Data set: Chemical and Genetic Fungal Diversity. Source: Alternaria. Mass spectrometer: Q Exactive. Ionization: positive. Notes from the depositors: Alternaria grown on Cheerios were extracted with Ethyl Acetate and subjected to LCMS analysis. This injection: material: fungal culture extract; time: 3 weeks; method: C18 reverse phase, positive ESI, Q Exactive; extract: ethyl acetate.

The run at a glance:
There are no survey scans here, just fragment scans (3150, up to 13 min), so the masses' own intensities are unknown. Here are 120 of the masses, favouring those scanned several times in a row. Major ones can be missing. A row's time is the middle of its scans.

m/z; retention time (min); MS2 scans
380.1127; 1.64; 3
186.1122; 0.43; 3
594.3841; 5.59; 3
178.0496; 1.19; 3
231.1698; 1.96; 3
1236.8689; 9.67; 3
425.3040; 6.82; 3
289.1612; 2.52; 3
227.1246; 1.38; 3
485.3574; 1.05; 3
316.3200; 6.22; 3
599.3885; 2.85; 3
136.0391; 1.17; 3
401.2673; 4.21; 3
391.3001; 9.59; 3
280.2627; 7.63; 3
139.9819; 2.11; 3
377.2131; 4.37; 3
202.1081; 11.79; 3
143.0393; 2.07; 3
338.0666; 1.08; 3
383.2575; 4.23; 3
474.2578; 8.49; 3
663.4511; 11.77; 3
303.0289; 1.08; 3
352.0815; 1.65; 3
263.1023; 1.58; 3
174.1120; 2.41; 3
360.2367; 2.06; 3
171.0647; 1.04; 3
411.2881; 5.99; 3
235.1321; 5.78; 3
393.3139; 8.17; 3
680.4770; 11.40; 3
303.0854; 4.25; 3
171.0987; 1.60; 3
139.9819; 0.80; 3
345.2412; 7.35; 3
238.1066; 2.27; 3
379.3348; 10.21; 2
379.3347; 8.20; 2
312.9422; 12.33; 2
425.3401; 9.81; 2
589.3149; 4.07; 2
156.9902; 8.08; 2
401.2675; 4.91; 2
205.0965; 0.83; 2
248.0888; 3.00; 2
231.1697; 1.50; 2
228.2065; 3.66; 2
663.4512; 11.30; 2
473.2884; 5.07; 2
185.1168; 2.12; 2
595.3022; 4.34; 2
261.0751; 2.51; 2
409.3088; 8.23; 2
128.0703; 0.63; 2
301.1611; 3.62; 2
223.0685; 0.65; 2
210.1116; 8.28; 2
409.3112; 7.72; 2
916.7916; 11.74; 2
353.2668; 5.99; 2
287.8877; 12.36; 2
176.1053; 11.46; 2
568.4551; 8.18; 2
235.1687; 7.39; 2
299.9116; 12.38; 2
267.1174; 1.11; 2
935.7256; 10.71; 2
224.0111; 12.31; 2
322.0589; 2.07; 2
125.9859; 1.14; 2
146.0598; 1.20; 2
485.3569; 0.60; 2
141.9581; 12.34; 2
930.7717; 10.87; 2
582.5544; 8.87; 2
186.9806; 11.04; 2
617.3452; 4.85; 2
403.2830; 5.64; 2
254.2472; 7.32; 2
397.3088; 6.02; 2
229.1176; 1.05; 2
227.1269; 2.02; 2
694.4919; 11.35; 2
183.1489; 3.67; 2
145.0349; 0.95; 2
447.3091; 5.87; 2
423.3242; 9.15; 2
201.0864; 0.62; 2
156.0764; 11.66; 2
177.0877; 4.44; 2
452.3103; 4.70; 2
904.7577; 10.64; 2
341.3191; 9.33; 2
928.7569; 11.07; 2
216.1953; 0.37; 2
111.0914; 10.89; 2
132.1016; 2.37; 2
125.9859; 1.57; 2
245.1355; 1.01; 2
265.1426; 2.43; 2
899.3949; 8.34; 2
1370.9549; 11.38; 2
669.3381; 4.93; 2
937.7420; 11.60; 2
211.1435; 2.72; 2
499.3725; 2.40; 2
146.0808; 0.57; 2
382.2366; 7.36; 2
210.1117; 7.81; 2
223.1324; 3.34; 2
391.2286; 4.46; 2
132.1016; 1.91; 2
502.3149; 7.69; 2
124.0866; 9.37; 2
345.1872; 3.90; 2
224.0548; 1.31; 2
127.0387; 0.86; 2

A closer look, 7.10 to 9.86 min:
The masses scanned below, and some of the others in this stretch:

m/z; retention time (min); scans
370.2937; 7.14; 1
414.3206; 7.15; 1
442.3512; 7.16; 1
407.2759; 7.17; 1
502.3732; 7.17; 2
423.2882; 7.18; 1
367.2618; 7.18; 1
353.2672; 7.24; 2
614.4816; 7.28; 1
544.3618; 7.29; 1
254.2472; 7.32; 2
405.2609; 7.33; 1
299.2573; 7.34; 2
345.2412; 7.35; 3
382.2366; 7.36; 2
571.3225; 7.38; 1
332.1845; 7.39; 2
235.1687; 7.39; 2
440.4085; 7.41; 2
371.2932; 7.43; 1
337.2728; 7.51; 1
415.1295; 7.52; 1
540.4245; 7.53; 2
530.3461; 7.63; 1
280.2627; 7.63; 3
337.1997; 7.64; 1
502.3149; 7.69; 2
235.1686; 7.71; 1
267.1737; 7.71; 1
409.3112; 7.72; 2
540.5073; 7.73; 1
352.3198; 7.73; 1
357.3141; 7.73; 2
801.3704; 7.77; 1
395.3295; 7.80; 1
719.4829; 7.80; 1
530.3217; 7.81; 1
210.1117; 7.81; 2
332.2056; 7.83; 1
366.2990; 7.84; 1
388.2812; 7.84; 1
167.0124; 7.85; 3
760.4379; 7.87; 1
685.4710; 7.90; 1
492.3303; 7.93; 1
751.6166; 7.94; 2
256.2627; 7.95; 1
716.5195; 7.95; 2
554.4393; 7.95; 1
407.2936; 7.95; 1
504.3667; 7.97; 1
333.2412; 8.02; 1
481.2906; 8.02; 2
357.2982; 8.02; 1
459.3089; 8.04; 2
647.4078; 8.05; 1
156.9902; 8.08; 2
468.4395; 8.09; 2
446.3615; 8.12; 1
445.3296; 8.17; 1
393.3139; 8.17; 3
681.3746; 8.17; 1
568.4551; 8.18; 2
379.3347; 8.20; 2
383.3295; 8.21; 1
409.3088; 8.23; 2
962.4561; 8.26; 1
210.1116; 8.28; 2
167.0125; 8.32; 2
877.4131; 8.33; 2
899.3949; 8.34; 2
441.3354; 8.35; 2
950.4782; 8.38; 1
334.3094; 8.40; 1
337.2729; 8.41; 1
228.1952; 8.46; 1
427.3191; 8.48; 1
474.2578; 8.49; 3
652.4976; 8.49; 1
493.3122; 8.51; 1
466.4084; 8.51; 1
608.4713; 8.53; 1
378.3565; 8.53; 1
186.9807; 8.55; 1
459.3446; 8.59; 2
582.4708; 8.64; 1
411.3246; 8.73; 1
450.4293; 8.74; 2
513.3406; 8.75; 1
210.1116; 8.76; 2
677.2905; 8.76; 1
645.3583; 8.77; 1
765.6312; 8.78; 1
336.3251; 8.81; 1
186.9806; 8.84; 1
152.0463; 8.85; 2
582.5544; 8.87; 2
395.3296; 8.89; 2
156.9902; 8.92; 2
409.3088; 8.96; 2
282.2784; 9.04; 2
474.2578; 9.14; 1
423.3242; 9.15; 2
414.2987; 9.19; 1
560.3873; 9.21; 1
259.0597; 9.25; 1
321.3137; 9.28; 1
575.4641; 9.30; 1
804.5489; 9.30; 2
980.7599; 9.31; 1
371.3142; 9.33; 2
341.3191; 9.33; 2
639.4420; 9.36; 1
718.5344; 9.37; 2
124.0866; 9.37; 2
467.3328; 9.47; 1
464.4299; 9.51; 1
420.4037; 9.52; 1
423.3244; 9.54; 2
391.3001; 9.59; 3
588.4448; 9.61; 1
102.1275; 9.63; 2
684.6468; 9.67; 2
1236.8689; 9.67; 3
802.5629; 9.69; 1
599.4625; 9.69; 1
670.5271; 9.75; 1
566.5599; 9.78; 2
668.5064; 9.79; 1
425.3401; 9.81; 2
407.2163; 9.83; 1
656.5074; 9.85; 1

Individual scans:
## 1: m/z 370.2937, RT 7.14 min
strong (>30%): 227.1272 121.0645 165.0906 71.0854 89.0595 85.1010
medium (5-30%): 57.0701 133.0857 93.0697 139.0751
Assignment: Ion C21H40NO4+, likely [M+NH4]+ of C21H36O4; structure open.
Annotated peaks: 57.0701: C4H9+ | 71.0854: C5H11+ | 85.1010: C6H13+ | 93.0697: C7H9+ | 121.0645: C8H9O+ | 139.0751: C8H11O2+ | 165.0906: C10H13O2+ | 227.1272: C12H19O4+

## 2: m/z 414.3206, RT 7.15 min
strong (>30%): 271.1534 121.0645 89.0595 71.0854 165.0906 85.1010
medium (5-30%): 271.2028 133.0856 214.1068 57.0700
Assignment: Composition C23H44NO5+; not identified further.
Annotated peaks: 57.0700: C4H9+ | 71.0854: C5H11+ | 85.1010: C6H13+ | 121.0645: C8H9O+ | 165.0906: C10H13O2+ | 214.1068: C10H16NO4+ | 271.1534: C14H23O5+

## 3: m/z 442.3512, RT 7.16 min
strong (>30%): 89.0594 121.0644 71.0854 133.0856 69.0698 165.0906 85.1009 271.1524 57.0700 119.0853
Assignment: Formula candidates: C25H48NO5+, score 0.86. Under C25H48NO5+: fragments: 271.1524 C14H23O5+, 165.0906 C10H13O2+, 121.0644 C8H9O+, 119.0853 C9H11+, 85.1009 C6H13+, 71.0854 C5H11+, 69.0698 C5H9+, 57.0700 C4H9+.

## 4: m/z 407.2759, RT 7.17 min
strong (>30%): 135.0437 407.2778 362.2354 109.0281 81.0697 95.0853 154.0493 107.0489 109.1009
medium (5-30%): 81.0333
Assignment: Composition C22H40NaO5+; not identified further. Another ion of the same compound would help confirm this.
Annotated peaks: 81.0333: C5H5O+ | 81.0697: C6H9+ | 95.0853: C7H11+ | 107.0489: C7H7O+ | 109.0281: C6H5O2+ | 109.1009: C8H13+ | 135.0437: C8H7O2+ | 407.2778: precursor

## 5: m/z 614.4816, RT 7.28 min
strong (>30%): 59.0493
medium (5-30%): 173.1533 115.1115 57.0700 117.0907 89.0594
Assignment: Ion C31H68NO10+, likely [M+NH4]+ of C31H64O10; structure open. Likely class: Organooxygen compounds.
Annotated peaks: 57.0700: C4H9+ | 59.0493: C3H7O+ | 89.0594: C4H9O2+ | 115.1115: C7H15O+ | 117.0907: C6H13O2+ | 173.1533: C10H21O2+
Structure candidates for C31H64O10 [M+NH4]+, most likely first: CCCCOCC(C)OCC(C)OCC(C)OCC(C)OCC(C)OCC(C)OCC(C)OCC(C)OCC(C)O, p=0.46 | CCCCOC(C)COC(C)COC(C)COC(C)COC(C)COC(C)COC(C)COC(C)COC(C)CO, p=0.09 | something else, p=0.45

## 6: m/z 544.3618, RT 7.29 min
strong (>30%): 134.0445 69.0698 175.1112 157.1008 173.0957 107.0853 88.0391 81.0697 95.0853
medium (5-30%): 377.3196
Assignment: Composition C32H50NO6+; not identified further.
Annotated peaks: 69.0698: C5H9+ | 81.0697: C6H9+ | 88.0391: C3H6NO2+ | 95.0853: C7H11+ | 107.0853: C8H11+ | 134.0445: C4H8NO4+ | 157.1008: C12H13+ | 173.0957: C12H13O+ | 175.1112: C12H15O+ | 377.3196: C28H41+

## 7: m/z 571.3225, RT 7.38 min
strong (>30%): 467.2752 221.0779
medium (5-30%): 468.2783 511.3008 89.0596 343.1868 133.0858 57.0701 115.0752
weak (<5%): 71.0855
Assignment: Precursor loses C2H4O2 to 511.3008. Small ions: 133.0858 C6H13O3+, 115.0752 C6H11O2+, 89.0596 C4H9O2+, 57.0701 C4H9+.

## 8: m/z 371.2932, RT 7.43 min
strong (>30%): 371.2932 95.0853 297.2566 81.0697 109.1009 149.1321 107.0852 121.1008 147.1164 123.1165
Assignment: Composition C25H39O2+; not identified further.
Annotated peaks: 81.0697: C6H9+ | 95.0853: C7H11+ | 107.0852: C8H11+ | 109.1009: C8H13+ | 121.1008: C9H13+ | 123.1165: C9H15+ | 147.1164: C11H15+ | 149.1321: C11H17+ | 297.2566: C22H33+ | 371.2932: precursor

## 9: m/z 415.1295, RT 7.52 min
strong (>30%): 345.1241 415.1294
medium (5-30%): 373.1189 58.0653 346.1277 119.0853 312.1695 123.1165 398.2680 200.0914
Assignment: [M+H]+ of C23H23ClO5; a weak lead is CCC(C)C=C(C)C=CC1=CC2=C(Cl)C3=C(C(C)=O)C(=O)OC3(C)C(=O)C2=CO1 or something close to it.
Annotated peaks: 119.0853: C9H11+ | 123.1165: C9H15+ | 345.1241: C20H22ClO3+ | 373.1189: C21H22ClO4+ | 415.1294: precursor
Structure candidates for C23H23ClO5 [M+H]+, most likely first: CCC(C)C=C(C)C=CC1=CC2=C(Cl)C3=C(C(C)=O)C(=O)OC3(C)C(=O)C2=CO1, p=0.20 | Rubrorotiorin, CCC(C)C=C(C)C=CC1=CC2=C(Cl)C(=O)C3(C)OC(=O)C(C(C)=O)=C3C2=CO1, p=0.19 | something else, p=0.61

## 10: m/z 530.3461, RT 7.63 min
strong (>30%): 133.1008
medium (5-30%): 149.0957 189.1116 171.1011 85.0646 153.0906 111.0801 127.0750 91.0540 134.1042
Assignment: Composition C31H48NO6+; not identified further.
Annotated peaks: 85.0646: C5H9O+ | 91.0540: C7H7+ | 111.0801: C7H11O+ | 127.0750: C7H11O2+ | 133.1008: C10H13+ | 149.0957: C10H13O+ | 153.0906: C9H13O2+ | 171.1011: C9H15O3+ | 189.1116: C9H17O4+

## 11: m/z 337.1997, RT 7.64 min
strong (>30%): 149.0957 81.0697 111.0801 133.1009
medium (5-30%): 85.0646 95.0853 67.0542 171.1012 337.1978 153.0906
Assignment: Ion C19H29O5+, likely [M+H]+ of C19H28O5; structure open.
Annotated peaks: 67.0542: C5H7+ | 81.0697: C6H9+ | 85.0646: C5H9O+ | 95.0853: C7H11+ | 111.0801: C7H11O+ | 133.1009: C10H13+ | 149.0957: C10H13O+ | 153.0906: C9H13O2+ | 171.1012: C9H15O3+ | 337.1978: precursor

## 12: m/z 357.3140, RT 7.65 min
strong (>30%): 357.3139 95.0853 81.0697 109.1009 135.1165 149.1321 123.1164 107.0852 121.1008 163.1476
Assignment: Composition C25H41O+; not identified further.
Annotated peaks: 81.0697: C6H9+ | 95.0853: C7H11+ | 107.0852: C8H11+ | 109.1009: C8H13+ | 121.1008: C9H13+ | 123.1164: C9H15+ | 135.1165: C10H15+ | 149.1321: C11H17+ | 163.1476: C12H19+ | 357.3139: precursor

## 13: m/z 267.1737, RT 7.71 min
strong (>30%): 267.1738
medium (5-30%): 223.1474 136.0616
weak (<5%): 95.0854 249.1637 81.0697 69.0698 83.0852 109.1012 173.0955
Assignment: Composition C19H23O+; not identified further.
Annotated peaks: 69.0698: C5H9+ | 81.0697: C6H9+ | 83.0852: C6H11+ | 95.0854: C7H11+ | 109.1012: C8H13+ | 173.0955: C12H13O+ | 223.1474: C17H19+ | 249.1637: C19H21+ | 267.1738: precursor
Structure candidates for C19H22O [M+H]+, most likely first: Cc1ccc2c(c1)CCC1C2=CCC2(C)C(=O)CCC12, p=0.07 | CC12C=CC=CC1=CCC1C2=CCC2(C)C(=O)CCC12, p=0.05 | CC1CC=C2C3=C(CCC21)C1(C)CCC(=O)C=C1C=C3, p=0.04 | something else, p=0.84

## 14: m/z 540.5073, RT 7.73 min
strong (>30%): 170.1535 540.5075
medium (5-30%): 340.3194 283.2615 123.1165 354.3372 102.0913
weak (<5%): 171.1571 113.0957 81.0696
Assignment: Ion formula probably C32H66N3O3+.
Annotated peaks: 102.0913: C5H12NO+ | 113.0957: C7H13O+ | 123.1165: C9H15+ | 170.1535: C10H20NO+ | 340.3194: C21H42NO2+ | 540.5075: precursor

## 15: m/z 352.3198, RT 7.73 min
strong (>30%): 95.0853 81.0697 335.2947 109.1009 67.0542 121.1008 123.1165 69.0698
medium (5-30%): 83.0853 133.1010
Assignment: A weak lead: FA 22:3, C22H38O2, [M+NH4]+.
Annotated peaks: 67.0542: C5H7+ | 69.0698: C5H9+ | 81.0697: C6H9+ | 83.0853: C6H11+ | 95.0853: C7H11+ | 109.1009: C8H13+ | 121.1008: C9H13+ | 123.1165: C9H15+ | 133.1010: C10H13+ | 335.2947: C22H39O2+

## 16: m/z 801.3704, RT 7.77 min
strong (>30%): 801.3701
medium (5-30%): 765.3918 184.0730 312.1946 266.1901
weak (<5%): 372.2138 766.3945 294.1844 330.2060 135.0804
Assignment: Small ions: 135.0804 C9H11O+.

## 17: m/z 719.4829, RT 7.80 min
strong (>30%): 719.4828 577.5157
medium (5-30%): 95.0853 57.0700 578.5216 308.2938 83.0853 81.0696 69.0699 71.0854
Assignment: Small ions: 95.0853 C7H11+, 83.0853 C6H11+, 81.0696 C6H9+, 71.0854 C5H11+, 69.0699 C5H9+, 57.0700 C4H9+.

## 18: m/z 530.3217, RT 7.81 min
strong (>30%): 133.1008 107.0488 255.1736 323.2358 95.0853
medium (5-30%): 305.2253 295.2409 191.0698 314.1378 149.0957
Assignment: Formula candidates: C29H44N3O6+, score 0.43. Small ions: 149.0957 C10H13O+, 133.1008 C10H13+, 107.0488 C7H7O+, 95.0853 C7H11+.

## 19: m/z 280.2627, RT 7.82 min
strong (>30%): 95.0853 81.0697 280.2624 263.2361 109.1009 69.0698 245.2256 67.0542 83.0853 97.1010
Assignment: A weak lead: FA 18:2 amide, C18H33NO, [M+H]+.
Annotated peaks: 67.0542: C5H7+ | 69.0698: C5H9+ | 81.0697: C6H9+ | 83.0853: C6H11+ | 95.0853: C7H11+ | 97.1010: C7H13+ | 109.1009: C8H13+ | 245.2256: C18H29+ | 263.2361: C18H31O+ | 280.2624: precursor

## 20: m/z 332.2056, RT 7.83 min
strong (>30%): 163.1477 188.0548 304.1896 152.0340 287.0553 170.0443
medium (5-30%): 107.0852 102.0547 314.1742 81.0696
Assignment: Small ions: 163.1477 C12H19+, 107.0852 C8H11+, 102.0547 C4H8NO2+, 81.0696 C6H9+.

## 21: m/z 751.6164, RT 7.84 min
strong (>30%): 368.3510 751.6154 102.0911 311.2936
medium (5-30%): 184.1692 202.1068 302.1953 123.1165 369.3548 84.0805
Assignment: Formula candidates: C44H83N2O7+, score 0.32. Small ions: 123.1165 C9H15+, 102.0911 C5H12NO+, 84.0805 C5H10N+.

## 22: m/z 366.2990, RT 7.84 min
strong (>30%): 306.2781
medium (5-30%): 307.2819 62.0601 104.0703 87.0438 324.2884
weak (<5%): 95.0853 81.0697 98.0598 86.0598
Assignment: Ion C22H40NO3+, likely [M+H]+ of C22H39NO3; structure open. Likely class: Fatty Acyls.
Annotated peaks: 62.0601: C2H8NO+ | 81.0697: C6H9+ | 87.0438: C4H7O2+ | 95.0853: C7H11+ | 104.0703: C4H10NO2+ | 306.2781: C20H36NO+ | 324.2884: C20H38NO2+
Structure candidates for C22H39NO3 [M+H]+, most likely first: CCCCCC=CCC=CCCCCCCCC(=O)NCCOC(C)=O (in silico), p=0.22 | something else, p=0.78

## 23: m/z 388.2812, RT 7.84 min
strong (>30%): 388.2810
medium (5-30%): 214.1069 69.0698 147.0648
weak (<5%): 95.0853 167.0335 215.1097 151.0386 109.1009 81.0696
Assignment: Elutes with scan 22, and the two masses fit one molecule, C22H39NO3, as [M+H]+ there and [M+Na]+ here. So this ion is probably C22H39NNaO3+.
Annotated peaks: 69.0698: C5H9+ | 81.0696: C6H9+ | 95.0853: C7H11+ | 109.1009: C8H13+ | 151.0386: C8H7O3+ | 388.2810: precursor

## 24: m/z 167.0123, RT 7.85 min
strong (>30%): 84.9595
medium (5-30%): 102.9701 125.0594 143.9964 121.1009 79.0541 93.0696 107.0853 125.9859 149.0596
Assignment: Likely inorganic or metal-containing ion. A better scan would help confirm this.

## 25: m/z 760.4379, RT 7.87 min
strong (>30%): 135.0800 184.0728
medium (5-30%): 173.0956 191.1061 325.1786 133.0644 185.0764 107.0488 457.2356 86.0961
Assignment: Small ions: 135.0800 C9H11O+, 107.0488 C7H7O+, 86.0961 C5H12N+.

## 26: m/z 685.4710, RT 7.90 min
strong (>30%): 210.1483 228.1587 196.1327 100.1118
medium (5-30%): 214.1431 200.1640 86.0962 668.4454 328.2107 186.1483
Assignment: Ion C35H65N4O9+, likely [M+NH4]+ of C35H61N3O9; structure open.
Annotated peaks: 86.0962: C5H12N+ | 100.1118: C6H14N+ | 186.1483: C10H20NO2+ | 196.1327: C11H18NO2+ | 200.1640: C11H22NO2+ | 210.1483: C12H20NO2+ | 214.1431: C11H20NO3+ | 228.1587: C12H22NO3+ | 328.2107: C17H30NO5+ | 668.4454: C35H62N3O9+
Structure candidates for C35H61N3O9 [M+NH4]+, most likely first: Enniatin A1, CCC(C)C1C(=O)OC(C(C)C)C(=O)N(C)C(C(C)CC)C(=O)OC(C(C)C)C(=O)N(C)C(C(C)C)C(=O)OC(C(C)C)C(=O)N1C, p=0.10 | CCC(C)C1C(=O)OC(C(C)C)C(=O)N(C)C(CC(C)C)C(=O)OC(C(C)C)C(=O)N(C)C(C(C)C)C(=O)OC(C(C)C)C(=O)N1C, p=0.03 | something else, p=0.87

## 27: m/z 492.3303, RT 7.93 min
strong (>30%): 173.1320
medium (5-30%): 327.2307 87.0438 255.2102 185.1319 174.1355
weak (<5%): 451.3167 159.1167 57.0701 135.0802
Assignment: Ion C28H46NO6+, likely [M+NH4]+ of C28H42O6; structure open. Likely class: Prenol lipids.
Annotated peaks: 87.0438: C4H7O2+ | 173.1320: C13H17+ | 185.1319: C14H17+ | 255.2102: C19H27+ | 327.2307: C22H31O2+
Structure candidates for C28H42O6 [M+NH4]+, most likely first: CC(=O)OCCOCCOCCOC(=O)C1(C)CCCC2(C)c3ccc(C(C)C)cc3CCC12 (in silico), p=0.21 | something else, p=0.79

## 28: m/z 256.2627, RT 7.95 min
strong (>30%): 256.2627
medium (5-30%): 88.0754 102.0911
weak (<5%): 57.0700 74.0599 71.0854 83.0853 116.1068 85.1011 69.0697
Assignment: C16H33NO, seen as [M+H]+. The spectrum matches Palmitamide, CCCCCCCCCCCCCCCC(N)=O (MSI level 2). Chain, branch and double-bond positions are not determined.
Annotated peaks: 57.0700: C4H9+ | 69.0697: C5H9+ | 71.0854: C5H11+ | 74.0599: C3H8NO+ | 83.0853: C6H11+ | 85.1011: C6H13+ | 88.0754: C4H10NO+ | 102.0911: C5H12NO+ | 116.1068: C6H14NO+ | 256.2627: precursor

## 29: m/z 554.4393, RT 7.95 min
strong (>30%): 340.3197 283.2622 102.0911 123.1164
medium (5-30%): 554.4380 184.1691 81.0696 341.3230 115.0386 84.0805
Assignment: Composition C32H60NO6+; not identified further. Likely class: Fatty Acyls.
Annotated peaks: 81.0696: C6H9+ | 84.0805: C5H10N+ | 102.0911: C5H12NO+ | 115.0386: C5H7O3+ | 123.1164: C9H15+ | 184.1691: C11H22NO+ | 283.2622: C18H35O2+ | 340.3197: C21H42NO2+ | 554.4380: precursor

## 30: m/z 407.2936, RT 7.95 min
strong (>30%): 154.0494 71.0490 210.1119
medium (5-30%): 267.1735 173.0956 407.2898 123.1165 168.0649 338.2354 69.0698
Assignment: Composition C28H39O2+; not identified further. A better scan would help confirm this.

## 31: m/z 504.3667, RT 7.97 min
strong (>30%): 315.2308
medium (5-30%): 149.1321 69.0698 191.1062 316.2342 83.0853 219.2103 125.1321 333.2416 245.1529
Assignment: Composition C30H50NO5+; not identified further.
Annotated peaks: 69.0698: C5H9+ | 83.0853: C6H11+ | 125.1321: C9H17+ | 149.1321: C11H17+ | 191.1062: C12H15O2+ | 219.2103: C16H27+ | 245.1529: C16H21O2+ | 315.2308: C21H31O2+ | 333.2416: C21H33O3+

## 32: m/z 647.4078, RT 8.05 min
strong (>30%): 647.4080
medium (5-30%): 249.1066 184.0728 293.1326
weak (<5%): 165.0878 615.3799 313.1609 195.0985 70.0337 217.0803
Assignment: Unknown.

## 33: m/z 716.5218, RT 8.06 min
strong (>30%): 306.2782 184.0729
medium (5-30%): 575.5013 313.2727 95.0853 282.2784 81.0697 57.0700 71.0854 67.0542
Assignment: Ion formula probably C39H75NO8P+.
Annotated peaks: 57.0700: C4H9+ | 67.0542: C5H7+ | 71.0854: C5H11+ | 81.0697: C6H9+ | 95.0853: C7H11+ | 184.0729: C5H15NO4P+ | 282.2784: C18H36NO+ | 306.2782: C20H36NO+ | 313.2727: C19H37O3+ | 575.5013: C37H67O4+

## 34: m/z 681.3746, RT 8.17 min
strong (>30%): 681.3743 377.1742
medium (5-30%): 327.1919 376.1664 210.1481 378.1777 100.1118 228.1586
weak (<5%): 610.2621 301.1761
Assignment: Ion formula probably C38H58NaO7S+. Another ion of the same compound would help confirm this.
Annotated peaks: 301.1761: C17H26NaO3+ | 327.1919: C19H28NaO3+ | 376.1664: C19H29NaO4S+• | 377.1742: C19H30NaO4S+ | 681.3743: precursor

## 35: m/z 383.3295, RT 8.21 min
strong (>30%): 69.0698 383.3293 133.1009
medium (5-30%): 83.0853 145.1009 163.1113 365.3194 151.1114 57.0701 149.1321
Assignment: Composition C27H43O+; not identified further.
Annotated peaks: 57.0701: C4H9+ | 69.0698: C5H9+ | 83.0853: C6H11+ | 133.1009: C10H13+ | 145.1009: C11H13+ | 149.1321: C11H17+ | 151.1114: C10H15O+ | 163.1113: C11H15O+ | 365.3194: C27H41+ | 383.3293: precursor

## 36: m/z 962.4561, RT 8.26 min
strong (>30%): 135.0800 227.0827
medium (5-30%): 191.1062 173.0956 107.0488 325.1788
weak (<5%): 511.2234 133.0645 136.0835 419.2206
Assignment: Small ions: 135.0800 C9H11O+, 107.0488 C7H7O+.

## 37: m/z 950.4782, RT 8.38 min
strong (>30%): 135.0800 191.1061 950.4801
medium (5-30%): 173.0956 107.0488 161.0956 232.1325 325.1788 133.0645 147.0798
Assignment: Small ions: 135.0800 C9H11O+, 107.0488 C7H7O+.

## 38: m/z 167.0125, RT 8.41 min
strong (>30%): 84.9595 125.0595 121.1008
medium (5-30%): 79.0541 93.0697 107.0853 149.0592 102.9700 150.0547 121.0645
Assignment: Not annotated.

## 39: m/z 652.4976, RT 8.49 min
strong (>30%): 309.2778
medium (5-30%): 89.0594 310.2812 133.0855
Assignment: [M+NH4]+ of C34H66O10; a weak lead is CCCCCCCCC=CCCCCCCCC(=O)OCCOCCOCCOCCOCCOCCOCCOCCO or something close to it. Likely class: Fatty Acyls.
Annotated peaks: 309.2778: C20H37O2+

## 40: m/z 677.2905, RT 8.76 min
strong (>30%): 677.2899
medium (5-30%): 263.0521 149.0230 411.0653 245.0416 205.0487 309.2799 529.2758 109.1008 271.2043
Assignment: Small ions: 109.1008 C8H13+.

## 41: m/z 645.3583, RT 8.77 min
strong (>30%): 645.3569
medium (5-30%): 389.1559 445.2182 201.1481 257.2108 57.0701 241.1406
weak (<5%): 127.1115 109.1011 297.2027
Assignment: Ion C34H54NaO10+, likely [M+Na]+ of C34H54O10; structure open.
Annotated peaks: 57.0701: C4H9+ | 109.1011: C8H13+ | 127.1115: C8H15O+ | 201.1481: C11H21O3+ | 241.1406: C11H22NaO4+ | 257.2108: C15H29O3+ | 297.2027: C15H30NaO4+ | 389.1559: C19H26NaO7+ | 445.2182: C23H34NaO7+ | 645.3569: precursor

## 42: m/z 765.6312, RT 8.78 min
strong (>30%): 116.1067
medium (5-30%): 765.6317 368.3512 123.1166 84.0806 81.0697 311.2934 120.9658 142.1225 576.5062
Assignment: Small ions: 142.1225 C8H16NO+, 123.1166 C9H15+, 116.1067 C6H14NO+, 84.0806 C5H10N+, 81.0697 C6H9+.

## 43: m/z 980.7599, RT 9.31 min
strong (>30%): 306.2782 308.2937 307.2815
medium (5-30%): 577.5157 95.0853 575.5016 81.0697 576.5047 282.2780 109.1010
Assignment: Small ions: 109.1010 C8H13+, 95.0853 C7H11+, 81.0697 C6H9+.

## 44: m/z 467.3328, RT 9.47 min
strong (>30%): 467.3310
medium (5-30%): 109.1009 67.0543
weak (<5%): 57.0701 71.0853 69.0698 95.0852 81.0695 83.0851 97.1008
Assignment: Small ions: 109.1009 C8H13+, 97.1008 C7H13+, 95.0852 C7H11+, 83.0851 C6H11+, 81.0695 C6H9+, 71.0853 C5H11+, 69.0698 C5H9+, 67.0543 C5H7+, 57.0701 C4H9+.

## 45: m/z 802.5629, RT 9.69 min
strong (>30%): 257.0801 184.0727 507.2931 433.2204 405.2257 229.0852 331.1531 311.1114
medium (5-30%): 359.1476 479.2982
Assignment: Unknown.

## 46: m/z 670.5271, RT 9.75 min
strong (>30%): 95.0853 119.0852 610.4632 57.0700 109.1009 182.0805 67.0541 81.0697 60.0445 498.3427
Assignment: Small ions: 119.0852 C9H11+, 109.1009 C8H13+, 95.0853 C7H11+, 81.0697 C6H9+, 67.0541 C5H7+, 60.0445 C2H6NO+, 57.0700 C4H9+.

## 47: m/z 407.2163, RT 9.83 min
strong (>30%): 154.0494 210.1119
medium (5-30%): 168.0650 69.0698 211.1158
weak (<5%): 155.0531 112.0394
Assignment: Formula candidates: C21H31N2O6+, score 0.71. Under C21H31N2O6+: fragments: 210.1119 C11H16NO3+, 168.0650 C8H10NO3+, 154.0494 C7H8NO3+, 112.0394 C5H6NO2+, 69.0698 C5H9+.

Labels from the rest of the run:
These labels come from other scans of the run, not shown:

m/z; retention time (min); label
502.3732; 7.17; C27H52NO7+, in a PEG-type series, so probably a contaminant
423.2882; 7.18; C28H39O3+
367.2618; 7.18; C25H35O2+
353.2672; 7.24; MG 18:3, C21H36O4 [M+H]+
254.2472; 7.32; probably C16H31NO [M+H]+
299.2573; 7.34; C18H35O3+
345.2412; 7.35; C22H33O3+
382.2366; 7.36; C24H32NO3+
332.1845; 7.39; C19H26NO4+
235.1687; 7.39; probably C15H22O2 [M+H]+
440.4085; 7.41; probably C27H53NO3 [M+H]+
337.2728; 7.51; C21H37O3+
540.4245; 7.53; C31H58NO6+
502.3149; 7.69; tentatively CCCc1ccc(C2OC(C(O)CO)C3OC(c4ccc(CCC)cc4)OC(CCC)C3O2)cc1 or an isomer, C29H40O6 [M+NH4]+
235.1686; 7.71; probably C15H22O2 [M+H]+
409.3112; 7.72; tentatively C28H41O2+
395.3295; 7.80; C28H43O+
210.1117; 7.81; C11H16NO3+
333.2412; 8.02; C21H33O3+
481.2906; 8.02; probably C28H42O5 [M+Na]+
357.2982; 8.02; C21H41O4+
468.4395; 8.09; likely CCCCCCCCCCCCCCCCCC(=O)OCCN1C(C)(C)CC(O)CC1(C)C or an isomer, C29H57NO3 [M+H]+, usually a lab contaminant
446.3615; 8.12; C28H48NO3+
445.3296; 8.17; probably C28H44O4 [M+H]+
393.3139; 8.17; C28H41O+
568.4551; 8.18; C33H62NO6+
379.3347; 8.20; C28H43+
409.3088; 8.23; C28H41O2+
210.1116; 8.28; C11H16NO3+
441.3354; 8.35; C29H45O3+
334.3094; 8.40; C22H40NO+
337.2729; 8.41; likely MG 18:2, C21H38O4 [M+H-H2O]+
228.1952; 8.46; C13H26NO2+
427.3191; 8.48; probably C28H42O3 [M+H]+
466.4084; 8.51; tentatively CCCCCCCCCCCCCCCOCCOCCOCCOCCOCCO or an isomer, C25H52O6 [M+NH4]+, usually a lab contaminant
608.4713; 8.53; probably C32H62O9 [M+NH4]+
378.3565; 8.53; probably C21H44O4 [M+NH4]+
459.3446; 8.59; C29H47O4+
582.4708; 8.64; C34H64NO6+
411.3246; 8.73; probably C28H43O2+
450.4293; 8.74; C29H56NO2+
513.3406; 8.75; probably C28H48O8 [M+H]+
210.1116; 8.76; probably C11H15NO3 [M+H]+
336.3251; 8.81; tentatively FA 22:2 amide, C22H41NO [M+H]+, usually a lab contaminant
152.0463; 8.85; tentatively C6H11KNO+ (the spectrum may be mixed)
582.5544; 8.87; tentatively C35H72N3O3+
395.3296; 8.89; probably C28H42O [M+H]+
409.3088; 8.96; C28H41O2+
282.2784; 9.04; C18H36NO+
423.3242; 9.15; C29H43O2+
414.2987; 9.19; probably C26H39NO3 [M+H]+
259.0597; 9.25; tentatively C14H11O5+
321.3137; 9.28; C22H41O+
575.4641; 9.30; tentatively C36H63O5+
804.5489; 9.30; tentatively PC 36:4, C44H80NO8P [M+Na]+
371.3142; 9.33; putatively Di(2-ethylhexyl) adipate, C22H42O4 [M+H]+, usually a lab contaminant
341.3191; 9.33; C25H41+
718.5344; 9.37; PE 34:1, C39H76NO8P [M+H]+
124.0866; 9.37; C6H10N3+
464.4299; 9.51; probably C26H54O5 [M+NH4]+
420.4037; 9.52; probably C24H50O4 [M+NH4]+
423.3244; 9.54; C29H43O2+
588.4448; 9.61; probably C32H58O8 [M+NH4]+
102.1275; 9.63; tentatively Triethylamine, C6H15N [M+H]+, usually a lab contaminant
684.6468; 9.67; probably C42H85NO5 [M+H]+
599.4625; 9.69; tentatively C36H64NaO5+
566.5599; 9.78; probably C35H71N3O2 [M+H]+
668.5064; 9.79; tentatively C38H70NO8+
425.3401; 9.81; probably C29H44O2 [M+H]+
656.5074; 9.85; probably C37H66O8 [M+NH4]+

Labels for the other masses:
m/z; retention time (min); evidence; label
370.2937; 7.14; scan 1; probably C21H36O4 [M+NH4]+, in a PEG-type series, so probably a contaminant
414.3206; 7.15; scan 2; C23H44NO5+, in a PEG-type series, so probably a contaminant
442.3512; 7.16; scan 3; not assigned
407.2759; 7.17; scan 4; probably C22H40NaO5+
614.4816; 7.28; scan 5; probably C31H64O10 [M+NH4]+
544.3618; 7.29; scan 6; C32H50NO6+
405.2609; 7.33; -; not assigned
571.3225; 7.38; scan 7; not assigned
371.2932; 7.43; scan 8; C25H39O2+
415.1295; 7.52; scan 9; tentatively CCC(C)C=C(C)C=CC1=CC2=C(Cl)C3=C(C(C)=O)C(=O)OC3(C)C(=O)C2=CO1 or an isomer, C23H23ClO5 [M+H]+
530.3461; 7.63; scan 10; C31H48NO6+
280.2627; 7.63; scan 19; tentatively FA 18:2 amide, C18H33NO [M+H]+
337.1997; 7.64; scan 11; probably C19H28O5 [M+H]+
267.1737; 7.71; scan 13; C19H23O+
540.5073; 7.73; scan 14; tentatively C32H66N3O3+
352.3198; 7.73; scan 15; tentatively FA 22:3, C22H38O2 [M+NH4]+
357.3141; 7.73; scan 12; C25H41O+
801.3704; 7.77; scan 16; not assigned
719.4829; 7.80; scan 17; not assigned
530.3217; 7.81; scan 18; not assigned
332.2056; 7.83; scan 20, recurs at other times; not assigned (perhaps background, or a peak's tail)
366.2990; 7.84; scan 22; probably C22H39NO3 [M+H]+
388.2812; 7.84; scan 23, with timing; probably [M+Na]+ of the molecule that gives 366.2990 (C22H39NO3)
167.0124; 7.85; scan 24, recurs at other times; probably an inorganic or metal-containing ion (perhaps background, or a peak's tail)
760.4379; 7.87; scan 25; not assigned
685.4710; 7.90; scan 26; probably C35H61N3O9 [M+NH4]+
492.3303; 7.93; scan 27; probably C28H42O6 [M+NH4]+
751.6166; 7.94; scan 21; not assigned
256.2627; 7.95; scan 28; putatively Palmitamide or an isomer, C16H33NO [M+H]+, usually a lab contaminant
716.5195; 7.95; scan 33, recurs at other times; tentatively C39H75NO8P+ (perhaps background, or a peak's tail)
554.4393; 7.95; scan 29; C32H60NO6+
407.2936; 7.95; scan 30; probably C28H39O2+
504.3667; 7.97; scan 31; C30H50NO5+
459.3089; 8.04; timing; probably [M+H]+ of the molecule that gives 481.2906 (C28H42O5)
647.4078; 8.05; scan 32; not assigned
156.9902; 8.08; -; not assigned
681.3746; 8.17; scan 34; tentatively C38H58NaO7S+
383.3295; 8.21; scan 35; C27H43O+
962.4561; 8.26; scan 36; not assigned
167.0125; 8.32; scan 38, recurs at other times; not assigned (perhaps background, or a peak's tail)
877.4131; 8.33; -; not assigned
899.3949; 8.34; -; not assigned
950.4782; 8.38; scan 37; not assigned
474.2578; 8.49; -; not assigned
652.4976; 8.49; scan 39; tentatively CCCCCCCCC=CCCCCCCCC(=O)OCCOCCOCCOCCOCCOCCOCCOCCO or an isomer, C34H66O10 [M+NH4]+, usually a lab contaminant
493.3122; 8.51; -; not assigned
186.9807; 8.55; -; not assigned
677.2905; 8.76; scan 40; not assigned
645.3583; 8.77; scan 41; probably C34H54O10 [M+Na]+
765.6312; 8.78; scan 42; not assigned
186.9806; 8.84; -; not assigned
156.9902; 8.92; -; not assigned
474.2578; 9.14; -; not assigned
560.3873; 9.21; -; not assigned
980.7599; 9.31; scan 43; not assigned
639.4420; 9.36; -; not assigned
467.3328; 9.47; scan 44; not assigned
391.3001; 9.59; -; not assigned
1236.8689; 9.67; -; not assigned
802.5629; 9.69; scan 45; not assigned
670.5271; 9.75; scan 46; not assigned
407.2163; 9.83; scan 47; not assigned

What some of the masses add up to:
- At 7.84 min, 2 masses probably come from one molecule, C22H39NO3: 366.2990 [M+H]+ and 388.2812 [M+Na]+.
- At 8.02 min, 2 masses probably come from one molecule, C28H42O5: 481.2906 [M+Na]+ and 459.3089 [M+H]+.